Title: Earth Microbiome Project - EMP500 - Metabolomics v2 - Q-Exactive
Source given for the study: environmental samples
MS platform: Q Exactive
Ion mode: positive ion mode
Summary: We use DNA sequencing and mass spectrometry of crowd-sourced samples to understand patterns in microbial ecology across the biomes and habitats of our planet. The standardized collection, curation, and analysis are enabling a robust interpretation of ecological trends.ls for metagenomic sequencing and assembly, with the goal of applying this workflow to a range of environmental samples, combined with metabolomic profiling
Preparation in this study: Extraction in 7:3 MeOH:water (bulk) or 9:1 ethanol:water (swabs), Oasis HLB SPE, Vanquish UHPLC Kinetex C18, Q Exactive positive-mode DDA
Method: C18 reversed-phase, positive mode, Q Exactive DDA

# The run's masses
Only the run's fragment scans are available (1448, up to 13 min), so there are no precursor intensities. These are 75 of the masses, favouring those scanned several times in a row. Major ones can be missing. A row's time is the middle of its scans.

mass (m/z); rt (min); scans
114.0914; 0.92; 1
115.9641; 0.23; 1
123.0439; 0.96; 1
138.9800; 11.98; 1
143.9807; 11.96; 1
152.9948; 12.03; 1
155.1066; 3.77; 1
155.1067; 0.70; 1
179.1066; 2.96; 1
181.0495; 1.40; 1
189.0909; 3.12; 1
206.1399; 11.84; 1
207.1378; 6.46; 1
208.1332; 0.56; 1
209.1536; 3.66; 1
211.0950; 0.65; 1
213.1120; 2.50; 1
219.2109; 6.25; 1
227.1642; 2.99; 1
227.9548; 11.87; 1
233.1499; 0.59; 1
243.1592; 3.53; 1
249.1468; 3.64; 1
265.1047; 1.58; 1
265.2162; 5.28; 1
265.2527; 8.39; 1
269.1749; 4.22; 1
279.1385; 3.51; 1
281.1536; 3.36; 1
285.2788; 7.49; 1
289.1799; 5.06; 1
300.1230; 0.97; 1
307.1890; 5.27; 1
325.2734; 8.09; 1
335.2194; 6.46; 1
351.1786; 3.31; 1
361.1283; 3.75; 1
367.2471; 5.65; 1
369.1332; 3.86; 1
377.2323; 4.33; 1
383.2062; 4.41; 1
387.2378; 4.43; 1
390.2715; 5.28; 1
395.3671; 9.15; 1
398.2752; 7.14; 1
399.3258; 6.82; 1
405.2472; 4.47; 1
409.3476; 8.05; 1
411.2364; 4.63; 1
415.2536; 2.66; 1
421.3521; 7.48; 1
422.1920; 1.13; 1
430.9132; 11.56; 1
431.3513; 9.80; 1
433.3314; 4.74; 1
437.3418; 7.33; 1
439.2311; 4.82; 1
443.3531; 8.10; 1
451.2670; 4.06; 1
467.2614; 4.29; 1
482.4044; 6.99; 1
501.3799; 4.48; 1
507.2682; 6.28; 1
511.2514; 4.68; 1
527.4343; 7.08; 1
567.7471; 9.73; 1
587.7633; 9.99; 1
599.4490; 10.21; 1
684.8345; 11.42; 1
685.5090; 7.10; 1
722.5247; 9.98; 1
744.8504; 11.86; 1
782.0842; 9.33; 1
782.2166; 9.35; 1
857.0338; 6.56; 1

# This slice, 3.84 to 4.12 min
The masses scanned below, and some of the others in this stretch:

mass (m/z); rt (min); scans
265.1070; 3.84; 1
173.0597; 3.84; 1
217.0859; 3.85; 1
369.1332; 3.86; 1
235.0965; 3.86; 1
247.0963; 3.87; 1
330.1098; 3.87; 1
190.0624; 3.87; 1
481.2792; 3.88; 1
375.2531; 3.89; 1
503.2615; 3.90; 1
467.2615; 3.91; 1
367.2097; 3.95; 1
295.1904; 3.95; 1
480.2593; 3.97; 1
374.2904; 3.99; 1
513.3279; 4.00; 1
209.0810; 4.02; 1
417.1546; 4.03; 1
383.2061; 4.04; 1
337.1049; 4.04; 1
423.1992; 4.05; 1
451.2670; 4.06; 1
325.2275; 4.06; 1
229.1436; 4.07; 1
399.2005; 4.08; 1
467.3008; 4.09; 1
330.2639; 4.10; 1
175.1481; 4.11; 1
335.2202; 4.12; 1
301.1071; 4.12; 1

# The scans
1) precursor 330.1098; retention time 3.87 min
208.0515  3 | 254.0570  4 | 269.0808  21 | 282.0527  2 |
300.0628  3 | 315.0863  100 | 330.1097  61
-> Reads as metal adduct ion.

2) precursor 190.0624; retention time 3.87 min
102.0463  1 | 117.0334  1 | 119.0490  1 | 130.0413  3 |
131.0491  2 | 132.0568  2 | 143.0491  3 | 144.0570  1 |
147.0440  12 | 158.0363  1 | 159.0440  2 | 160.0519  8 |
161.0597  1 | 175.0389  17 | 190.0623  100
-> Likely calcium adduct ion: CaC5H14N2O3+.

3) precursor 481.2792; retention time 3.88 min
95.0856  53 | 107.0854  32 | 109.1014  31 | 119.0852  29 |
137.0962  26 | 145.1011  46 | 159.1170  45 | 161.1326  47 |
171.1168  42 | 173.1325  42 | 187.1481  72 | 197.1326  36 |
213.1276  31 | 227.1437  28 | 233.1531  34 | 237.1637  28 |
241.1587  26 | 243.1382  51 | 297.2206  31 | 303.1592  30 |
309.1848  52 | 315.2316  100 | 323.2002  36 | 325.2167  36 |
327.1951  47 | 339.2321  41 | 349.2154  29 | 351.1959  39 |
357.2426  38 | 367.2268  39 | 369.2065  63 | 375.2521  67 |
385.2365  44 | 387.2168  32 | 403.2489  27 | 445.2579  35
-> Losses from the precursor: 2 H2O to 445.2579. Low-mass fragments fit 173.1325 C13H17+, 171.1168 C13H15+, 161.1326 C12H17+, 159.1170 C12H15+, 145.1011 C11H13+, 137.0962 C9H13O+, 119.0852 C9H11+, 109.1014 C8H13+, 107.0854 C8H11+, 95.0856 C7H11+.

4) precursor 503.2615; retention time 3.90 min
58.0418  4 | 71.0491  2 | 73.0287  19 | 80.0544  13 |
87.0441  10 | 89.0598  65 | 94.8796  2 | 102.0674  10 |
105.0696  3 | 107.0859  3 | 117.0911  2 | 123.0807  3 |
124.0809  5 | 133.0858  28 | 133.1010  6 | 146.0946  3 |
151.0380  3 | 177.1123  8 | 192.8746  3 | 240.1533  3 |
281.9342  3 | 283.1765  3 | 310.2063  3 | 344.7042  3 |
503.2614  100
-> Best ion formula, uncertain: C26H40NaO8+.
Peak formulas, by exact mass:
- 73.0287: C3H5O2+
- 87.0441: C4H7O2+
- 89.0598: C4H9O2+
- 105.0696: C8H9+
- 107.0859: C8H11+
- 123.0807: C8H11O+
- 133.0858: C6H13O3+
- 133.1010: C10H13+
- 151.0380: C8H7O3+
- 177.1123: C8H17O4+
- 503.2614: precursor

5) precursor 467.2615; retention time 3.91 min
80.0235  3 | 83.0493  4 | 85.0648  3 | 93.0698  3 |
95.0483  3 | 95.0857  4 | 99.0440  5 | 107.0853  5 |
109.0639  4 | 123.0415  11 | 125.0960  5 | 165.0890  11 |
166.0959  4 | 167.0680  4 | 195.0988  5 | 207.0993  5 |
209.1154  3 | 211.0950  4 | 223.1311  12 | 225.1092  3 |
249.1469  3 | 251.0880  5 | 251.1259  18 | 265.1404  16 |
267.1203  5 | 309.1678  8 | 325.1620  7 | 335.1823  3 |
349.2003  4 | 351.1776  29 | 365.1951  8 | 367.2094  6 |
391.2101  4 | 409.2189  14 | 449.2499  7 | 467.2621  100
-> C23H40NaO8+; most likely C23H40O8 as [M+Na]+. No structure assigned. A better scan would help confirm this.
Peak formulas, by exact mass:
- 83.0493: C5H7O+
- 85.0648: C5H9O+
- 93.0698: C7H9+
- 95.0483: C6H7O+
- 95.0857: C7H11+
- 99.0440: C5H7O2+
- 107.0853: C8H11+
- 109.0639: C7H9O+
- 123.0415: C5H8NaO2+
- 125.0960: C8H13O+
- 165.0890: C8H14NaO2+
- 167.0680: C7H12NaO3+
- 195.0988: C9H16NaO3+
- 207.0993: C10H16NaO3+
- 209.1154: C10H18NaO3+
- 211.0950: C9H16NaO4+
- 223.1311: C11H20NaO3+
- 225.1092: C10H18NaO4+
- 249.1469: C13H22NaO3+
- 251.0880: C11H16NaO5+
- 251.1259: C12H20NaO4+
- 265.1404: C13H22NaO4+
- 267.1203: C12H20NaO5+
- 309.1678: C15H26NaO5+
- 325.1620: C15H26NaO6+
- 335.1823: C17H28NaO5+
- 349.2003: C20H29O5+
- 351.1776: C17H28NaO6+
- 365.1951: C20H29O6+
- 367.2094: C18H32NaO6+
- 409.2189: C20H34NaO7+ loss of C3H6O
- 449.2499: C23H38NaO7+ loss of H2O
- 467.2621: precursor

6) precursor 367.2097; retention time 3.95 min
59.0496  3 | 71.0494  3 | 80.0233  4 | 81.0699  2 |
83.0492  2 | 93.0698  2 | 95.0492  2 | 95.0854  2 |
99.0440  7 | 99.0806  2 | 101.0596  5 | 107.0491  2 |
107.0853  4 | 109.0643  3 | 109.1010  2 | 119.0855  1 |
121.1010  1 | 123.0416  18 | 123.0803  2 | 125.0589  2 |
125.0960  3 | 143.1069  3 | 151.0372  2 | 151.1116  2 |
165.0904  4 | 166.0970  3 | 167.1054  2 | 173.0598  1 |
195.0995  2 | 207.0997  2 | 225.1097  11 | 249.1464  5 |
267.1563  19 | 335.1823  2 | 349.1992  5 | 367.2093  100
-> Best ion formula, uncertain: C18H32NaO6+. This ion alone may not settle the call.
Peak formulas, by exact mass:
- 59.0496: C3H7O+
- 71.0494: C4H7O+
- 81.0699: C6H9+
- 83.0492: C5H7O+
- 93.0698: C7H9+
- 95.0492: C6H7O+
- 95.0854: C7H11+
- 99.0440: C5H7O2+
- 99.0806: C6H11O+
- 101.0596: C5H9O2+
- 107.0491: C7H7O+
- 107.0853: C8H11+
- 109.0643: C7H9O+
- 109.1010: C8H13+
- 119.0855: C9H11+
- 123.0416: C5H8NaO2+
- 123.0803: C8H11O+
- 125.0589: C7H9O2+
- 125.0960: C8H13O+
- 143.1069: C8H15O2+
- 151.0372: C6H8NaO3+
- 151.1116: C10H15O+
- 165.0904: C10H13O2+
- 173.0598: C11H9O2+
- 195.0995: C9H16NaO3+
- 207.0997: C10H16NaO3+
- 225.1097: C10H18NaO4+
- 249.1464: C13H22NaO3+
- 267.1563: C13H24NaO4+
- 335.1823: C17H28NaO5+ loss of CH4O
- 349.1992: C18H30NaO5+ loss of H2O
- 367.2093: precursor

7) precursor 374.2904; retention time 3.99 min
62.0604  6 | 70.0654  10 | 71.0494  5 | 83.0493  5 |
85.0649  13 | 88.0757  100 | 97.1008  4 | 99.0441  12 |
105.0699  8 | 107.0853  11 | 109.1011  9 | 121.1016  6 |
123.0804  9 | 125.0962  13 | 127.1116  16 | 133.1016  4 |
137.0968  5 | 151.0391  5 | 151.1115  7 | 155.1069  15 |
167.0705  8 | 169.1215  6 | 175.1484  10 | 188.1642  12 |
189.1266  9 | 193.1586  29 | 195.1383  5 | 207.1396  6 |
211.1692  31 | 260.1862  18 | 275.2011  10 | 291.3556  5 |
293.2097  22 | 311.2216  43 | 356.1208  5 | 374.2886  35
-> Best ion formula, uncertain: C20H40NO5+.
Peak formulas, by exact mass:
- 62.0604: C2H8NO+
- 70.0654: C4H8N+
- 71.0494: C4H7O+
- 83.0493: C5H7O+
- 85.0649: C5H9O+
- 88.0757: C4H10NO+
- 97.1008: C7H13+
- 99.0441: C5H7O2+
- 105.0699: C8H9+
- 107.0853: C8H11+
- 109.1011: C8H13+
- 123.0804: C8H11O+
- 125.0962: C8H13O+
- 127.1116: C8H15O+
- 133.1016: C10H13+
- 137.0968: C9H13O+
- 151.0391: C8H7O3+
- 151.1115: C10H15O+
- 155.1069: C9H15O2+
- 167.0705: C9H11O3+
- 169.1215: C10H17O2+
- 175.1484: C13H19+
- 188.1642: C10H22NO2+
- 189.1266: C13H17O+
- 193.1586: C13H21O+
- 195.1383: C12H19O2+
- 211.1692: C13H23O2+
- 260.1862: C13H26NO4+
- 275.2011: C18H27O2+
- 311.2216: C18H31O4+
- 374.2886: precursor

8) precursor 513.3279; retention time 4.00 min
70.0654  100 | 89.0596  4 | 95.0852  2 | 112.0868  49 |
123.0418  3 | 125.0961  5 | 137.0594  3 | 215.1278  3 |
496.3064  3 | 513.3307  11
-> Low-mass fragments fit 125.0961 C8H13O+, 112.0868 C5H10N3+, 70.0654 C4H8N+. Ranked ion formulas (unconfirmed): C25H45N4O7+, score 0.29.

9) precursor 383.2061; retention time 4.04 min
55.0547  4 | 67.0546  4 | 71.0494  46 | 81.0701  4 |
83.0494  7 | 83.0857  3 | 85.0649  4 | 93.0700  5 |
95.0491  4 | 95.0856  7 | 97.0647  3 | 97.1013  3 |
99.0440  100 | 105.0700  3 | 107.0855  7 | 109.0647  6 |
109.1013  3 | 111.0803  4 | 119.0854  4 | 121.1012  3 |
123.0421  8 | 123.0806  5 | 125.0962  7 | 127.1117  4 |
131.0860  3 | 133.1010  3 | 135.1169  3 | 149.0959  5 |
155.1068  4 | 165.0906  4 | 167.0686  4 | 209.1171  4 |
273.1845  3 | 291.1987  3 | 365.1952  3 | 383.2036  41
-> Level 4: C20H31O7+.
Peak formulas, by exact mass:
- 71.0494: C4H7O+
- 81.0701: C6H9+
- 83.0494: C5H7O+
- 93.0700: C7H9+
- 95.0491: C6H7O+
- 95.0856: C7H11+
- 99.0440: C5H7O2+
- 107.0855: C8H11+
- 109.0647: C7H9O+
- 111.0803: C7H11O+
- 123.0806: C8H11O+
- 125.0962: C8H13O+
- 149.0959: C10H13O+
- 155.1068: C9H15O2+
- 209.1171: C12H17O3+
- 383.2036: precursor

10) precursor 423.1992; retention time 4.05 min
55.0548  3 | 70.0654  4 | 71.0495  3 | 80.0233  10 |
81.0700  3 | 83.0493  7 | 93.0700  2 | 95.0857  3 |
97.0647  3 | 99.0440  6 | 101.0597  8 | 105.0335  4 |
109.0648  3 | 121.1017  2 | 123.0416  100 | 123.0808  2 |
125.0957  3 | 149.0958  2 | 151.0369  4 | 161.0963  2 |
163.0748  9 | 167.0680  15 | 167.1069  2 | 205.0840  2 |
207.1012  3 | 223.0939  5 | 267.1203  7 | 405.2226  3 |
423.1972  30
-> Best ion formula, uncertain: C20H32NaO8+. This ion alone may not settle the call.
Peak formulas, by exact mass:
- 83.0493: C5H7O+
- 99.0440: C5H7O2+
- 101.0597: C5H9O2+
- 123.0416: C5H8NaO2+
- 151.0369: C6H8NaO3+
- 163.0748: C10H11O2+
- 167.0680: C7H12NaO3+
- 223.0939: C10H16NaO4+
- 267.1203: C12H20NaO5+
- 423.1972: precursor

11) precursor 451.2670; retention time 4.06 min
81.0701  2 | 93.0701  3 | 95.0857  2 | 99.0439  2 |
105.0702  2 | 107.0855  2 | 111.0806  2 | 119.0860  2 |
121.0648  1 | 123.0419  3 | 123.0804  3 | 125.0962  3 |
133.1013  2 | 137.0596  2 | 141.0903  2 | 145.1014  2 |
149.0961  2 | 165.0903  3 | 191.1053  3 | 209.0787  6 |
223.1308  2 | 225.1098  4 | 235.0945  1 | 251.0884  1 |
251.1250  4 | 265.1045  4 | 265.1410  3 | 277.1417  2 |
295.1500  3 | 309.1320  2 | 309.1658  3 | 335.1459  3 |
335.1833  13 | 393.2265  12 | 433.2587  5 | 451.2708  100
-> Ranked ion formulas (unconfirmed): C23H40NaO7+, score 0.64. If right, neutral C23H40O7, [M+Na]+. If C23H40NaO7+: assigned ions: 335.1833 C17H28NaO5+, 335.1459 C16H24NaO6+, 277.1417 C14H22NaO4+, 265.1410 C13H22NaO4+, 265.1045 C12H18NaO5+, 251.1250 C12H20NaO4+, 251.0884 C11H16NaO5+, 235.0945 C11H16NaO4+, 225.1098 C10H18NaO4+, 223.1308 C11H20NaO3+, 209.0787 C9H14NaO4+, 165.0903 C10H13O2+, 149.0961 C10H13O+, 145.1014 C11H13+, 141.0903 C8H13O2+, 137.0596 C8H9O2+, 133.1013 C10H13+, 125.0962 C8H13O+, 123.0804 C8H11O+, 123.0419 C5H8NaO2+, 121.0648 C8H9O+, 119.0860 C9H11+, 111.0806 C7H11O+, 107.0855 C8H11+, 105.0702 C8H9+, 99.0439 C5H7O2+, 95.0857 C7H11+, 93.0701 C7H9+, 81.0701 C6H9+.

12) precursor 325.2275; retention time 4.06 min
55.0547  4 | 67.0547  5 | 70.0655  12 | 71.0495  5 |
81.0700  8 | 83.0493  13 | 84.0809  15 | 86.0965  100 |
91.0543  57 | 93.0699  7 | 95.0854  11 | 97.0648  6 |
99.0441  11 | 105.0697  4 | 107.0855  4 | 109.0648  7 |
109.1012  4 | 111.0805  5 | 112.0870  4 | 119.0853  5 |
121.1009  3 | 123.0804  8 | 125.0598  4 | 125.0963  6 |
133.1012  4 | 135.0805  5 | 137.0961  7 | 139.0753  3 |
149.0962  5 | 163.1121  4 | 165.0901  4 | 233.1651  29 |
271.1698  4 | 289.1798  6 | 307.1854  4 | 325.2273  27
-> Likely Denatonium, CC[N+](CC)(CC(=O)Nc1c(C)cccc1C)Cc1ccccc1 (C21H29N2O, [M]+).
Peak formulas, by exact mass:
- 67.0547: C5H7+
- 70.0655: C4H8N+
- 71.0495: C4H7O+
- 81.0700: C6H9+
- 83.0493: C5H7O+
- 84.0809: C5H10N+
- 86.0965: C5H12N+
- 91.0543: C7H7+ benzyl/tropylium
- 93.0699: C7H9+ from *Cc1ccccc1
- 95.0854: C7H11+
- 97.0648: C6H9O+
- 107.0855: C8H11+ from *c1c(C)cccc1C
- 109.0648: C7H9O+
- 109.1012: C8H13+
- 111.0805: C7H11O+
- 119.0853: C9H11+
- 123.0804: C8H11O+
- 125.0963: C8H13O+
- 133.1012: C10H13+
- 135.0805: C9H11O+
- 137.0961: C9H13O+
- 149.0962: C10H13O+
- 163.1121: C11H15O+
- 233.1651: C14H21N2O+ loss of C7H8
- 325.2273: precursor
Possible structures for C21H29N2O [M]+ (probability):
- 0.80 Denatonium, CC[N+](CC)(CC(=O)Nc1c(C)cccc1C)Cc1ccccc1
- 0.20 other

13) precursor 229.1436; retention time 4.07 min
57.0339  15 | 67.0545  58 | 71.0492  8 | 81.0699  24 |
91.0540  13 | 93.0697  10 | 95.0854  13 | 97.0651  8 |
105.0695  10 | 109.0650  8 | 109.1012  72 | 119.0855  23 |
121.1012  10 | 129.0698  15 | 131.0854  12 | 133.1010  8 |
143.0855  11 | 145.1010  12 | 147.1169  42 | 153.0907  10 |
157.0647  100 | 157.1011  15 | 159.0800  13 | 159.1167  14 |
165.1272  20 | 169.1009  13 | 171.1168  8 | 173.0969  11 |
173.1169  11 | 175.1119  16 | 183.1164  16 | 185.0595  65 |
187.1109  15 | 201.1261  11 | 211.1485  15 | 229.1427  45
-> Composition C12H21O4+; not identified further. A better scan would help confirm this.
Peak formulas, by exact mass:
- 57.0339: C3H5O+
- 67.0545: C5H7+
- 71.0492: C4H7O+
- 81.0699: C6H9+
- 91.0540: C7H7+
- 93.0697: C7H9+
- 95.0854: C7H11+
- 97.0651: C6H9O+
- 105.0695: C8H9+
- 109.0650: C7H9O+
- 109.1012: C8H13+
- 119.0855: C9H11+
- 129.0698: C10H9+
- 131.0854: C10H11+
- 133.1010: C10H13+
- 143.0855: C11H11+
- 145.1010: C11H13+
- 147.1169: C11H15+
- 153.0907: C9H13O2+ loss of C3H8O2
- 157.1011: C12H13+
- 159.0800: C11H11O+
- 165.1272: C11H17O+ loss of CH2O2 + H2O
- 173.1169: C9H17O3+ loss of C3H4O
- 175.1119: C12H15O+ loss of 3 H2O
- 229.1427: precursor

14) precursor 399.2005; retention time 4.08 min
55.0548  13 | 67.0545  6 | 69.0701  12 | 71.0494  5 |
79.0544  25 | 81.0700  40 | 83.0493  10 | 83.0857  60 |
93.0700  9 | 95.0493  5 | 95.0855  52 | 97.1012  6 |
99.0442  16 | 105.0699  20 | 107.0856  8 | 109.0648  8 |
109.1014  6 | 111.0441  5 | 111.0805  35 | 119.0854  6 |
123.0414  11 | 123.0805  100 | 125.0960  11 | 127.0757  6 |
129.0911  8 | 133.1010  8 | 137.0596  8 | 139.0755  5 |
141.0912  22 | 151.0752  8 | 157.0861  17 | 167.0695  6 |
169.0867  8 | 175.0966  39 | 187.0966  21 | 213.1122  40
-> Best ion formula, uncertain: C20H31O8+.
Peak formulas, by exact mass:
- 55.0548: C4H7+
- 67.0545: C5H7+
- 69.0701: C5H9+
- 71.0494: C4H7O+
- 79.0544: C6H7+
- 81.0700: C6H9+
- 83.0493: C5H7O+
- 83.0857: C6H11+
- 93.0700: C7H9+
- 95.0493: C6H7O+
- 95.0855: C7H11+
- 97.1012: C7H13+
- 99.0442: C5H7O2+
- 105.0699: C8H9+
- 107.0856: C8H11+
- 109.0648: C7H9O+
- 109.1014: C8H13+
- 111.0441: C6H7O2+
- 111.0805: C7H11O+
- 119.0854: C9H11+
- 123.0805: C8H11O+
- 125.0960: C8H13O+
- 127.0757: C7H11O2+
- 129.0911: C7H13O2+
- 133.1010: C10H13+
- 137.0596: C8H9O2+
- 139.0755: C8H11O2+
- 141.0912: C8H13O2+
- 151.0752: C9H11O2+
- 157.0861: C8H13O3+
- 167.0695: C9H11O3+
- 169.0867: C9H13O3+
- 175.0966: C8H15O4+
- 187.0966: C9H15O4+
- 213.1122: C11H17O4+

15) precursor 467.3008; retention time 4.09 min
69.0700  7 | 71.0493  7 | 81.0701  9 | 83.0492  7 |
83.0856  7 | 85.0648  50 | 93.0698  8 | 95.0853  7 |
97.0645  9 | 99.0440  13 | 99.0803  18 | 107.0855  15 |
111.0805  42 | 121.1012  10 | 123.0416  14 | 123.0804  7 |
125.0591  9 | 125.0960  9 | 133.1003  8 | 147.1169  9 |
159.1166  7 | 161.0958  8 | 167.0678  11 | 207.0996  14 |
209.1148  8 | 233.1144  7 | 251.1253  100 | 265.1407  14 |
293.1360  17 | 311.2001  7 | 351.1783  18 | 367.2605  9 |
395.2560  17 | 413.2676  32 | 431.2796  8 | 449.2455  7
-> Low-mass fragments fit 159.1166 C12H15+, 147.1169 C11H15+, 125.0960 C8H13O+, 123.0804 C8H11O+, 111.0805 C7H11O+, 107.0855 C8H11+, 99.0803 C6H11O+, 99.0440 C5H7O2+, 97.0645 C6H9O+, 95.0853 C7H11+, 93.0698 C7H9+, 85.0648 C5H9O+, 83.0856 C6H11+, 83.0492 C5H7O+, 81.0701 C6H9+, 71.0493 C4H7O+, 69.0700 C5H9+.

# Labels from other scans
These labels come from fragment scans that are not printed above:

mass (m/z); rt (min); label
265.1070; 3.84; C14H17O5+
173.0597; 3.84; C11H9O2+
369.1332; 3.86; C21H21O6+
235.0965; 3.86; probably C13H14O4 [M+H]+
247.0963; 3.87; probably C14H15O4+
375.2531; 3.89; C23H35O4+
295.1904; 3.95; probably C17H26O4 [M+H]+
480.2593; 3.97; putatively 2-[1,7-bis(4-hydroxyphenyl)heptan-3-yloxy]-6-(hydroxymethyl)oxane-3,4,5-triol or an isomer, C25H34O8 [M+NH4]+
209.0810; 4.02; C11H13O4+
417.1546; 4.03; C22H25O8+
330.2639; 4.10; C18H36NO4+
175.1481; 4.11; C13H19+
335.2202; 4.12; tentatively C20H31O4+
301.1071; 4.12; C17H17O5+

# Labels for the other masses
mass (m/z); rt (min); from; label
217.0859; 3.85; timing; probably [M+H-H2O]+ of the molecule that gives 235.0965 (C13H14O4)
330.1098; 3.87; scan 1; probably a metal adduct ion
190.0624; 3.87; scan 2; probably a calcium adduct ion
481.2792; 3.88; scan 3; unknown
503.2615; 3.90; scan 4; tentatively C26H40NaO8+
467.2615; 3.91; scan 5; probably C23H40O8 [M+Na]+
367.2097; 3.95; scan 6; tentatively C18H32NaO6+
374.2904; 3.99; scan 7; tentatively C20H40NO5+
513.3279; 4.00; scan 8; unknown
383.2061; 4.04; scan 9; C20H31O7+
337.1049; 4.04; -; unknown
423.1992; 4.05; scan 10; tentatively C20H32NaO8+
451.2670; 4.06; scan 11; unknown
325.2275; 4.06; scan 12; likely Denatonium, C21H29N2O [M]+, usually a lab contaminant
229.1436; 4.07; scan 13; probably C12H21O4+
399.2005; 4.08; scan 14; tentatively C20H31O8+
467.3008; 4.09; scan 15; unknown

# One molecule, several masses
- At 3.86 min, 2 masses probably come from one molecule, C13H14O4: 235.0965 [M+H]+ and 217.0859 [M+H-H2O]+.